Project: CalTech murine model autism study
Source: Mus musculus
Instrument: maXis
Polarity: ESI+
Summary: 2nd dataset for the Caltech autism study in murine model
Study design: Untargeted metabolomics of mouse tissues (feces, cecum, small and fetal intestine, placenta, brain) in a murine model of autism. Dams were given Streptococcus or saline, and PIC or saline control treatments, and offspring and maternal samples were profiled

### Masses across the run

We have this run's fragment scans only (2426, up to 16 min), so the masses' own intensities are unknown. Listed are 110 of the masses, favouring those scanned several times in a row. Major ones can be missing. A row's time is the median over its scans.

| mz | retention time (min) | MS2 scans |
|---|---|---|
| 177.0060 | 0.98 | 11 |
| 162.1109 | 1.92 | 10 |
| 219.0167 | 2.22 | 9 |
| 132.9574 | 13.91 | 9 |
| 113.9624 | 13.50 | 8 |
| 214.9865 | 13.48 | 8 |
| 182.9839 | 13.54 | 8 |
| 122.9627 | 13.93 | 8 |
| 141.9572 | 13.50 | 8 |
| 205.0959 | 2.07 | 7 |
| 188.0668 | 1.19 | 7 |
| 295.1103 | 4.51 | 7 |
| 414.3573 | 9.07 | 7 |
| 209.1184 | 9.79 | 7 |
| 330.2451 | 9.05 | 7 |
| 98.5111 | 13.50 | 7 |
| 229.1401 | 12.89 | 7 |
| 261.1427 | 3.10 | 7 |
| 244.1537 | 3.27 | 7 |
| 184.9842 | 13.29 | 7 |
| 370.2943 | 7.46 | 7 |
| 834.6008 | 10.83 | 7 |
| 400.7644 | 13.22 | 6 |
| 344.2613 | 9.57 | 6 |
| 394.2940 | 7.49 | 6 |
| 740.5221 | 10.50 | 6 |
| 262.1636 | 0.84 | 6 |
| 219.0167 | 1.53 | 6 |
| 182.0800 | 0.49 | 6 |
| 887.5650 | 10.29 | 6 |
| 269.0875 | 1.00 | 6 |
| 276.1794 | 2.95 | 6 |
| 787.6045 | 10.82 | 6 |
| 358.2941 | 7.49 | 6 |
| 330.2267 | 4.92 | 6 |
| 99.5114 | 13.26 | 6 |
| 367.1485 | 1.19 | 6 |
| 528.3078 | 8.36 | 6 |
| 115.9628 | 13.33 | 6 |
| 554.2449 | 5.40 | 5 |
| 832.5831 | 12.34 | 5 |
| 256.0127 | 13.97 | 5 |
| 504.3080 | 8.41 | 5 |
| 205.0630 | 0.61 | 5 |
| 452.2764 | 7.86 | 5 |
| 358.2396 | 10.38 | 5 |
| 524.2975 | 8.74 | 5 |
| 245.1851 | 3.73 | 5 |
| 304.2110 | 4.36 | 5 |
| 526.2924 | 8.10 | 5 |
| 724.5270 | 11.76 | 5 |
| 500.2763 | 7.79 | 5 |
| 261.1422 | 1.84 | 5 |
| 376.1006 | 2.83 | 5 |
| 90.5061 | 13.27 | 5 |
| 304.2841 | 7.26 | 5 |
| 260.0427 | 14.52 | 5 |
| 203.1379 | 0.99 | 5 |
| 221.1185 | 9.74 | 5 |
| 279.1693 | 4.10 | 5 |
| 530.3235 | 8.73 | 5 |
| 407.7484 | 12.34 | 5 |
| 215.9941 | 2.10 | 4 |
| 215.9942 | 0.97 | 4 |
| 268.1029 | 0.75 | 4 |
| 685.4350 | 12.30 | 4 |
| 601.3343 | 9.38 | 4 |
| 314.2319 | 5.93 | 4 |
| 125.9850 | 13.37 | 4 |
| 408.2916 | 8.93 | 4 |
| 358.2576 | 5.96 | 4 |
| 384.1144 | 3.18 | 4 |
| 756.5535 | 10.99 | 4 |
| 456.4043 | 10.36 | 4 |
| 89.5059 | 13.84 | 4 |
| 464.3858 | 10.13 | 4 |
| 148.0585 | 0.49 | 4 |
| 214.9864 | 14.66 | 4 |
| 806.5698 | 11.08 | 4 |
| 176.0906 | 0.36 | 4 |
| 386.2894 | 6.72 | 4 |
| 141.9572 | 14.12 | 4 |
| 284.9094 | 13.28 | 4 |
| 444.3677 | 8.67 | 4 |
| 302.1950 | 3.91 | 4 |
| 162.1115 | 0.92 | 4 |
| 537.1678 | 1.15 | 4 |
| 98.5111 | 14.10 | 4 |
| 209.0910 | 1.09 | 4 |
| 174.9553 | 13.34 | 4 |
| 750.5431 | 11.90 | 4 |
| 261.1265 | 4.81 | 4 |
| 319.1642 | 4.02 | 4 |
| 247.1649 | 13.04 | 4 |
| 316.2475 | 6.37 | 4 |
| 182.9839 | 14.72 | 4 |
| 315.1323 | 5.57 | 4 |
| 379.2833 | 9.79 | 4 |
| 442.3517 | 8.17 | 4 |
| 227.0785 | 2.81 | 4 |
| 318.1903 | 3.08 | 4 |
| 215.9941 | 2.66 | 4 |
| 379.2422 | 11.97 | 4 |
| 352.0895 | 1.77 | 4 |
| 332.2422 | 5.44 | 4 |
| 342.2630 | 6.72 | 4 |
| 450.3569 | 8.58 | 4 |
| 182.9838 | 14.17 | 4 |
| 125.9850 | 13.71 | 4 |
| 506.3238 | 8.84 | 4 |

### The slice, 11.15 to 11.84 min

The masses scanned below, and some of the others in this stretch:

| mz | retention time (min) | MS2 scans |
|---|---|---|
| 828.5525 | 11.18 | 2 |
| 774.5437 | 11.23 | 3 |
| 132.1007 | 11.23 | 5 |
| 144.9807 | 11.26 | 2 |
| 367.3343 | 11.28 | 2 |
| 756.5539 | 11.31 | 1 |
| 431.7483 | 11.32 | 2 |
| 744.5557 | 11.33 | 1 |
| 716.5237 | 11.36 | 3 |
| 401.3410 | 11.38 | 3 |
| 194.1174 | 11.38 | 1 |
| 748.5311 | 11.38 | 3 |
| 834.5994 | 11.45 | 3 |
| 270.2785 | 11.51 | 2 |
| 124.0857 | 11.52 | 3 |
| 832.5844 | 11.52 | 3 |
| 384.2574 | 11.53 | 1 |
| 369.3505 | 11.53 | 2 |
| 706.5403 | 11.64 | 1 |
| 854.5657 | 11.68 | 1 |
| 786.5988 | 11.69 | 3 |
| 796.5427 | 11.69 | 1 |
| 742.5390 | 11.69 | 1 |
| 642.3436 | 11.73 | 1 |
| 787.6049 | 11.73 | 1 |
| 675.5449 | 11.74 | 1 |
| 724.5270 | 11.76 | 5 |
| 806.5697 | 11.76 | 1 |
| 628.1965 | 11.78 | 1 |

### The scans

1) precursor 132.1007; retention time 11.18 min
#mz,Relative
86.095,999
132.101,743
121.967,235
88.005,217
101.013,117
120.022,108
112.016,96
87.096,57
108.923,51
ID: [M+H]+ of C6H13NO2; a weak lead is Leucine, CC(C)CC(N)C(=O)O or something close to it. Class: Carboxylic acids and derivatives. This scan alone may not settle the call.
Assigned peaks: m/z 86.095 C5H12N+ loss of CH2O2 | m/z 132.101 C6H14NO2+ precursor

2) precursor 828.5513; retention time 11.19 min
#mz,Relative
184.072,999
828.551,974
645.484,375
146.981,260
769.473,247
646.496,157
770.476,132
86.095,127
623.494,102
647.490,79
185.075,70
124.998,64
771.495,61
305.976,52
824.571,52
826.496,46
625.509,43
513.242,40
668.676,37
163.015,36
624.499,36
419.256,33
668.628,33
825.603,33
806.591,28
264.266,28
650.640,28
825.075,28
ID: Tentative composition C46H80NNaO8P+. Class: Glycerophospholipids.
Assigned peaks: m/z 86.095 C5H12N+ | m/z 146.981 C2H5NaO4P+ | m/z 769.473 C43H71NaO8P+ loss of C3H9N | m/z 770.476 C43H72NaO8P+• | m/z 828.551 C46H80NNaO8P+ precursor

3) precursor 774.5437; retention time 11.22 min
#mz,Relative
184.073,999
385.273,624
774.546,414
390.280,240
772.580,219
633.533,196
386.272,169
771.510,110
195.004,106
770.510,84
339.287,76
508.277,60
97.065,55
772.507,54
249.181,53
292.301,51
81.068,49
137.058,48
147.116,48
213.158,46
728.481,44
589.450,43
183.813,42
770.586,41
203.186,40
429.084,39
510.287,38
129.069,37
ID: Ion formula C45H77NO7P+; adduct and structure open. Class: Glycerophospholipids.
Assigned peaks: m/z 81.068 C6H9+ | m/z 97.065 C6H9O+ | m/z 137.058 C8H9O2+ | m/z 147.116 C11H15+ | m/z 184.073 C5H15NO4P+ | m/z 195.004 C5H8O6P+ | m/z 339.287 C21H39O3+ | m/z 385.273 C25H37O3+ | m/z 508.277 C27H43NO6P+ | m/z 633.533 C40H74O3P+ | m/z 774.546 C45H77NO7P+ precursor

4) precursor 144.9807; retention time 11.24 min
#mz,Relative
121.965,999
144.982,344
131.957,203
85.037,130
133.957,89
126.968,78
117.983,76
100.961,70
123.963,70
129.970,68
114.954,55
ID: Tentative composition C2H7ClO3P+. This scan alone may not settle the call. Some main peaks are unassigned, so the spectrum may be mixed.

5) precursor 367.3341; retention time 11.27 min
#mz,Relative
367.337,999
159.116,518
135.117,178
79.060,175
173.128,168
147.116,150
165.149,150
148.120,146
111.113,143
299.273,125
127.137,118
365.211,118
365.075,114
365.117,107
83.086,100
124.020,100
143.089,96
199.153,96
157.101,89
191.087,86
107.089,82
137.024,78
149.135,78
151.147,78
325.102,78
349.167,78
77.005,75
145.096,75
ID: Fragments with one fitting formula: 159.116 C12H15+, 157.101 C12H13+, 151.147 C11H19+, 147.116 C11H15+, 135.117 C10H15+.

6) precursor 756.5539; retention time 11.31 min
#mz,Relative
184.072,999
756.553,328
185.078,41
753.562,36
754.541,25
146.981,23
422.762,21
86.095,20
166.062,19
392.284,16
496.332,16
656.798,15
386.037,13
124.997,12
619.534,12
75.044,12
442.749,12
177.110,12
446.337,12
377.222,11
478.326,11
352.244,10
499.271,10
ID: Likely formula C42H78NO8P ([M+H]+, ion C42H79NO8P+). Class: Glycerophospholipids.
Assigned peaks: m/z 184.072 C5H15NO4P+ | m/z 185.078 C9H13O4+ | m/z 756.553 C42H79NO8P+ precursor

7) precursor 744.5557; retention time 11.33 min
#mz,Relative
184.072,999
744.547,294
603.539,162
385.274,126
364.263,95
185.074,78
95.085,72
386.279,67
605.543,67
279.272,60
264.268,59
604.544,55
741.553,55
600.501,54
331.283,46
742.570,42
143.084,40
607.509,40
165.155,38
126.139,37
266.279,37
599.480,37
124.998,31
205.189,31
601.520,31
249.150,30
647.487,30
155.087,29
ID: Tentative composition C41H79NO8P+. Class: Glycerophospholipids.
Assigned peaks: m/z 95.085 C7H11+ | m/z 143.084 C11H11+ | m/z 184.072 C5H15NO4P+ | m/z 264.268 C18H34N+ | m/z 331.283 C19H39O4+ | m/z 364.263 C25H34NO+ | m/z 386.279 C21H41NO3P+ | m/z 744.547 C41H79NO8P+ precursor

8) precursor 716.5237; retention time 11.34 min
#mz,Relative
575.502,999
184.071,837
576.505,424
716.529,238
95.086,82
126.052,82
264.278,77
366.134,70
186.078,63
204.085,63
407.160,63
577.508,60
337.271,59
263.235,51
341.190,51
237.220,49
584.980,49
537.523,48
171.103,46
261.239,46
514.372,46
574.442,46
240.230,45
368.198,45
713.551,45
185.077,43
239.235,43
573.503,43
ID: Ion formula C39H75NO8P+; adduct and structure open. Class: Glycerophospholipids.
Assigned peaks: m/z 95.086 C7H11+ | m/z 184.071 C5H15NO4P+ | m/z 204.085 C8H14NO5+ | m/z 237.220 C16H29O+ | m/z 239.235 C16H31O+ | m/z 240.230 C15H30NO+ | m/z 261.239 C15H33O3+ | m/z 263.235 C18H31O+ | m/z 337.271 C21H37O3+ | m/z 341.190 C25H25O+ | m/z 537.523 C35H69O3+ | m/z 575.502 C37H67O4+

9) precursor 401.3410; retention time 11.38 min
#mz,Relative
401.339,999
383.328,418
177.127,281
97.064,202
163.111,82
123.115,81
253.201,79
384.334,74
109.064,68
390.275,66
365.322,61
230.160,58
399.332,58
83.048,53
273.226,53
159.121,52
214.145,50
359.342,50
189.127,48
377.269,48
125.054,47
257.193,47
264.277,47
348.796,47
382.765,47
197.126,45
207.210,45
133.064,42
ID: Ion formula C27H45O2+; adduct and structure open. Class: Steroids and steroid derivatives.
Possible structures for C27H44O2 [M+H]+ (probability): alfacalcidol, C=C1C(=CC=C2CCCC3(C)C2CCC3C(C)CCCC(C)C)CC(O)CC1O, p=0.25 | 7-alpha-hydroxy-4-cholesten-3-one, CC(C)CCCC(C)C1CCC2C3C(O)CC4=CC(=O)CCC4(C)C3CCC12C, p=0.11 | 7-Dehydrocholesterol 5,6-oxide, CC(C)CCCC(C)C1CCC2C3=CC4OC45CC(O)CCC5(C)C3CCC21C, p=0.05 | none of these, p=0.59
Assigned peaks: m/z 83.048 C5H7O+ | m/z 97.064 C6H9O+ | m/z 109.064 C7H9O+ | m/z 133.064 C9H9O+ | m/z 163.111 C11H15O+ | m/z 177.127 C12H17O+ | m/z 189.127 C13H17O+ | m/z 207.210 C15H27+ | m/z 383.328 C27H43O+ loss of H2O

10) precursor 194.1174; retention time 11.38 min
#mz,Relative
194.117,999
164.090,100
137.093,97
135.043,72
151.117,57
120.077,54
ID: Ion formula C11H16NO2+; adduct and structure open.

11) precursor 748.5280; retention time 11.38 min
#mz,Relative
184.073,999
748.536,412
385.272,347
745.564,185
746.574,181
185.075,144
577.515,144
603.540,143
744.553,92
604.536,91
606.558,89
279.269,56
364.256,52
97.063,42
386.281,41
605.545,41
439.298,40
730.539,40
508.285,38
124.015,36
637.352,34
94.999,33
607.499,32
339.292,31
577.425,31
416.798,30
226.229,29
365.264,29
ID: Tentative composition C43H75NO7P+. Class: Glycerophospholipids.
Assigned peaks: m/z 184.073 C5H15NO4P+ | m/z 385.272 C25H37O3+ | m/z 577.515 C37H69O4+ | m/z 606.558 C42H72NO+

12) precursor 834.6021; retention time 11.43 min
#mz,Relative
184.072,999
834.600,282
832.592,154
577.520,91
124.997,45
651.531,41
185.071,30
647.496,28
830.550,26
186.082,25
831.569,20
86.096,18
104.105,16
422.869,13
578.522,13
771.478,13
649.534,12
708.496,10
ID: Lipid: PC 40:6 (C48H84NO8P, [M+H]+).
Assigned peaks: m/z 184.072 C5H15NO4P+

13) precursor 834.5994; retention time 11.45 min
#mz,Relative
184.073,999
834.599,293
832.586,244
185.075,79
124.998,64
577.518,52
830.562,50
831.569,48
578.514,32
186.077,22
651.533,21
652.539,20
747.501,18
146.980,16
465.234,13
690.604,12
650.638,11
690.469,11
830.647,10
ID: PC 40:6, C48H84NO8P, [M+H]+; phosphatidylcholine by its class-specific fragments.
Assigned peaks: m/z 124.998 C2H6O4P+ | m/z 184.073 C5H15NO4P+ | m/z 577.518 C37H69O4+ | m/z 834.599 C48H85NO8P+ precursor

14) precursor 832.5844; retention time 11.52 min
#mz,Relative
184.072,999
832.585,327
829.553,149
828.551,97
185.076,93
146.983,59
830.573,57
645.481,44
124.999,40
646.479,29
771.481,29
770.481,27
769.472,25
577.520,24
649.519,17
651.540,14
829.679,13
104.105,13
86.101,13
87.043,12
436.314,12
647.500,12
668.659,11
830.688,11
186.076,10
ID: Likely formula C48H82NO8P ([M+H]+, ion C48H83NO8P+). Class: Glycerophospholipids.
Assigned peaks: m/z 124.999 C2H6O4P+ | m/z 146.983 C4H4O4P+ | m/z 184.072 C5H15NO4P+ | m/z 645.481 C36H70O7P+ | m/z 832.585 C48H83NO8P+ precursor

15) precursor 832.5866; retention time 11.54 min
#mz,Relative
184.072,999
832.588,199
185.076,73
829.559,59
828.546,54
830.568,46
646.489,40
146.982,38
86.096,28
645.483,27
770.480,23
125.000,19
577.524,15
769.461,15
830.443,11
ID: Likely formula C48H82NO8P ([M+H]+, ion C48H83NO8P+). Class: Glycerophospholipids.
Assigned peaks: m/z 184.072 C5H15NO4P+ | m/z 646.489 C39H69NO4P+ | m/z 832.588 C48H83NO8P+ precursor

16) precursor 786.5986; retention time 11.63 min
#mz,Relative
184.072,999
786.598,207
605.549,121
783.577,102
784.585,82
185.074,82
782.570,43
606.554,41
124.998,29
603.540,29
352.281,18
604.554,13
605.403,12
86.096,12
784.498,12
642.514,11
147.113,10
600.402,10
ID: PC 36:2, C44H84NO8P, [M+H]+; phosphatidylcholine by its class-specific fragments.
Assigned peaks: m/z 184.072 C5H15NO4P+ | m/z 786.598 C44H85NO8P+ precursor

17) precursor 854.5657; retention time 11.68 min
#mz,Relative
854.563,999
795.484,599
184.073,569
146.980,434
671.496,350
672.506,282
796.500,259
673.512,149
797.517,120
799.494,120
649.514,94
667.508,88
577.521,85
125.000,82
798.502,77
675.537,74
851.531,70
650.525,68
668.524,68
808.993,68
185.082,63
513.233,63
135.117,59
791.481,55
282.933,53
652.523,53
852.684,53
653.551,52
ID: Ion formula C48H82NNaO8P+; adduct and structure open. Class: Glycerophospholipids.
Assigned peaks: m/z 135.117 C10H15+ | m/z 146.980 C2H5NaO4P+ | m/z 185.082 C12H11NO+• | m/z 513.233 C27H39NaO6P+ | m/z 577.521 C40H67NO+• | m/z 795.484 C45H73NaO8P+ loss of C3H9N | m/z 796.500 C45H74NaO8P+• | m/z 854.563 C48H82NNaO8P+ precursor

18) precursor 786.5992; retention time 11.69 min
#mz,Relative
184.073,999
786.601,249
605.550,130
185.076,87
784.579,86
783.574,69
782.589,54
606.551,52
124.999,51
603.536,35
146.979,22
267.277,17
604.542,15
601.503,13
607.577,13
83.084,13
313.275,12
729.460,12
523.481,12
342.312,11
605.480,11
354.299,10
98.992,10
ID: Ion formula C44H85NO8P+; adduct and structure open. Class: Glycerophospholipids.
Assigned peaks: m/z 124.999 C2H6O4P+ | m/z 184.073 C5H15NO4P+ | m/z 786.601 C44H85NO8P+ precursor

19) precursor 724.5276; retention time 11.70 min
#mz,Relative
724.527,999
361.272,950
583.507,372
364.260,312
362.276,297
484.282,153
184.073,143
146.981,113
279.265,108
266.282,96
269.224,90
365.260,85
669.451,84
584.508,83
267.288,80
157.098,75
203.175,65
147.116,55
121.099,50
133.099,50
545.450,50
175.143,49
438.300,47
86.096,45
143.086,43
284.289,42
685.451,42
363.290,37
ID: Ion formula C41H75NO7P+; adduct and structure open. Class: Glycerophospholipids.
Assigned peaks: m/z 86.096 C5H12N+ | m/z 143.086 C11H11+ | m/z 147.116 C11H15+ | m/z 266.282 C18H36N+ | m/z 269.224 C20H29+ | m/z 279.265 C19H35O+ | m/z 361.272 C23H37O3+ | m/z 484.282 C25H43NO6P+ | m/z 545.450 C35H61O4+ | m/z 583.507 C39H67O3+ | m/z 724.527 C41H75NO7P+ precursor

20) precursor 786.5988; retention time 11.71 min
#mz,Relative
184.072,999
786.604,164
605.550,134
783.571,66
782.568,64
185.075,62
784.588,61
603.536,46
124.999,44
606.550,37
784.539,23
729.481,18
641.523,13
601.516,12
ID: Lipid: PC 36:2 (C44H84NO8P, [M+H]+).
Assigned peaks: m/z 124.999 C2H6O4P+ | m/z 184.072 C5H15NO4P+ | m/z 786.604 C44H85NO8P+ precursor

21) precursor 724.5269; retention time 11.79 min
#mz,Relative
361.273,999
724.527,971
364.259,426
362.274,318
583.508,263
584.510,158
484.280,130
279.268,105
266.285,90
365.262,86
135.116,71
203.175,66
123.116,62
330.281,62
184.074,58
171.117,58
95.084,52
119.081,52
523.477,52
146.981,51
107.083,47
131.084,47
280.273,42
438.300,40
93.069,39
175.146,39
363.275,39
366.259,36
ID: Ion formula C41H75NO7P+; adduct and structure open. Class: Glycerophospholipids.
Assigned peaks: m/z 95.084 C7H11+ | m/z 123.116 C9H15+ | m/z 131.084 C10H11+ | m/z 135.116 C10H15+ | m/z 171.117 C13H15+ | m/z 279.268 C19H35O+ | m/z 361.273 C23H37O3+ | m/z 484.280 C25H43NO6P+ | m/z 583.508 C39H67O3+ | m/z 584.510 C35H71NO3P+ | m/z 724.527 C41H75NO7P+ precursor

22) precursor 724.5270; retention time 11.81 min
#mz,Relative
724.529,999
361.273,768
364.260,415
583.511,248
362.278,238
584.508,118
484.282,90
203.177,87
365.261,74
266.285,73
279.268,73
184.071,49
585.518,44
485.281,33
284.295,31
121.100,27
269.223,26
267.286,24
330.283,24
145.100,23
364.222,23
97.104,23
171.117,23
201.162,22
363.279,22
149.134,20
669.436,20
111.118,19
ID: Ion formula C41H75NO7P+; adduct and structure open. Class: Glycerophospholipids.
Assigned peaks: m/z 184.071 C5H15NO4P+ | m/z 203.177 C15H23+ | m/z 279.268 C19H35O+ | m/z 361.273 C23H37O3+ | m/z 484.282 C25H43NO6P+ | m/z 724.529 C41H75NO7P+ precursor

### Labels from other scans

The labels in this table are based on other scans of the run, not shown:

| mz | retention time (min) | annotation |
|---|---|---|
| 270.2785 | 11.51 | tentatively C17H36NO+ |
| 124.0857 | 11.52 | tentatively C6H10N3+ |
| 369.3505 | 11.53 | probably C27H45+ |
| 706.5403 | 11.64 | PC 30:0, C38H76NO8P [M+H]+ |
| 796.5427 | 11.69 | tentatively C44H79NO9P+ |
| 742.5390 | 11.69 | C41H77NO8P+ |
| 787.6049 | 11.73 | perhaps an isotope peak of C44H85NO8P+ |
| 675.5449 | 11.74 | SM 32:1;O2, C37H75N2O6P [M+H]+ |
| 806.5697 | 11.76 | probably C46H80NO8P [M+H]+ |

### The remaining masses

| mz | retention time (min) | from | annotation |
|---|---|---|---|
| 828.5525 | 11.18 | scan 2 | tentatively C46H80NNaO8P+ |
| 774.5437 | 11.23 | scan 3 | C45H77NO7P+ |
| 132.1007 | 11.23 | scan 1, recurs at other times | tentatively Leucine or an isomer, C6H13NO2 [M+H]+ (perhaps background, or a peak's tail) |
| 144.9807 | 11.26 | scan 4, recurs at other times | tentatively C2H7ClO3P+ (the spectrum may be mixed) (perhaps background, or a peak's tail) |
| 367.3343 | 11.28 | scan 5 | unassigned |
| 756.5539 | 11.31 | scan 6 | probably C42H78NO8P [M+H]+ |
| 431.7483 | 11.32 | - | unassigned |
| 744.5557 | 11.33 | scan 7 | tentatively C41H79NO8P+ |
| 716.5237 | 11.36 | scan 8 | C39H75NO8P+ |
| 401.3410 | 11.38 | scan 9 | C27H45O2+ |
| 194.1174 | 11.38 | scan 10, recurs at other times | probably C11H16NO2+ (perhaps background, or a peak's tail) |
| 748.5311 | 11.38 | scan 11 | tentatively C43H75NO7P+ |
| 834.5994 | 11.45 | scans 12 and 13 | PC 40:6, C48H84NO8P [M+H]+ |
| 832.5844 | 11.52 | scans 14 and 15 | probably C48H82NO8P [M+H]+ |
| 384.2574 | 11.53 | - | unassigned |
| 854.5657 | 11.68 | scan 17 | C48H82NNaO8P+ |
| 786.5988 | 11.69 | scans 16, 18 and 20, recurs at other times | PC 36:2, C44H84NO8P [M+H]+ (perhaps background, or a peak's tail) |
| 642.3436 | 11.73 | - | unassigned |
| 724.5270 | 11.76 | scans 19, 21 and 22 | C41H75NO7P+ |
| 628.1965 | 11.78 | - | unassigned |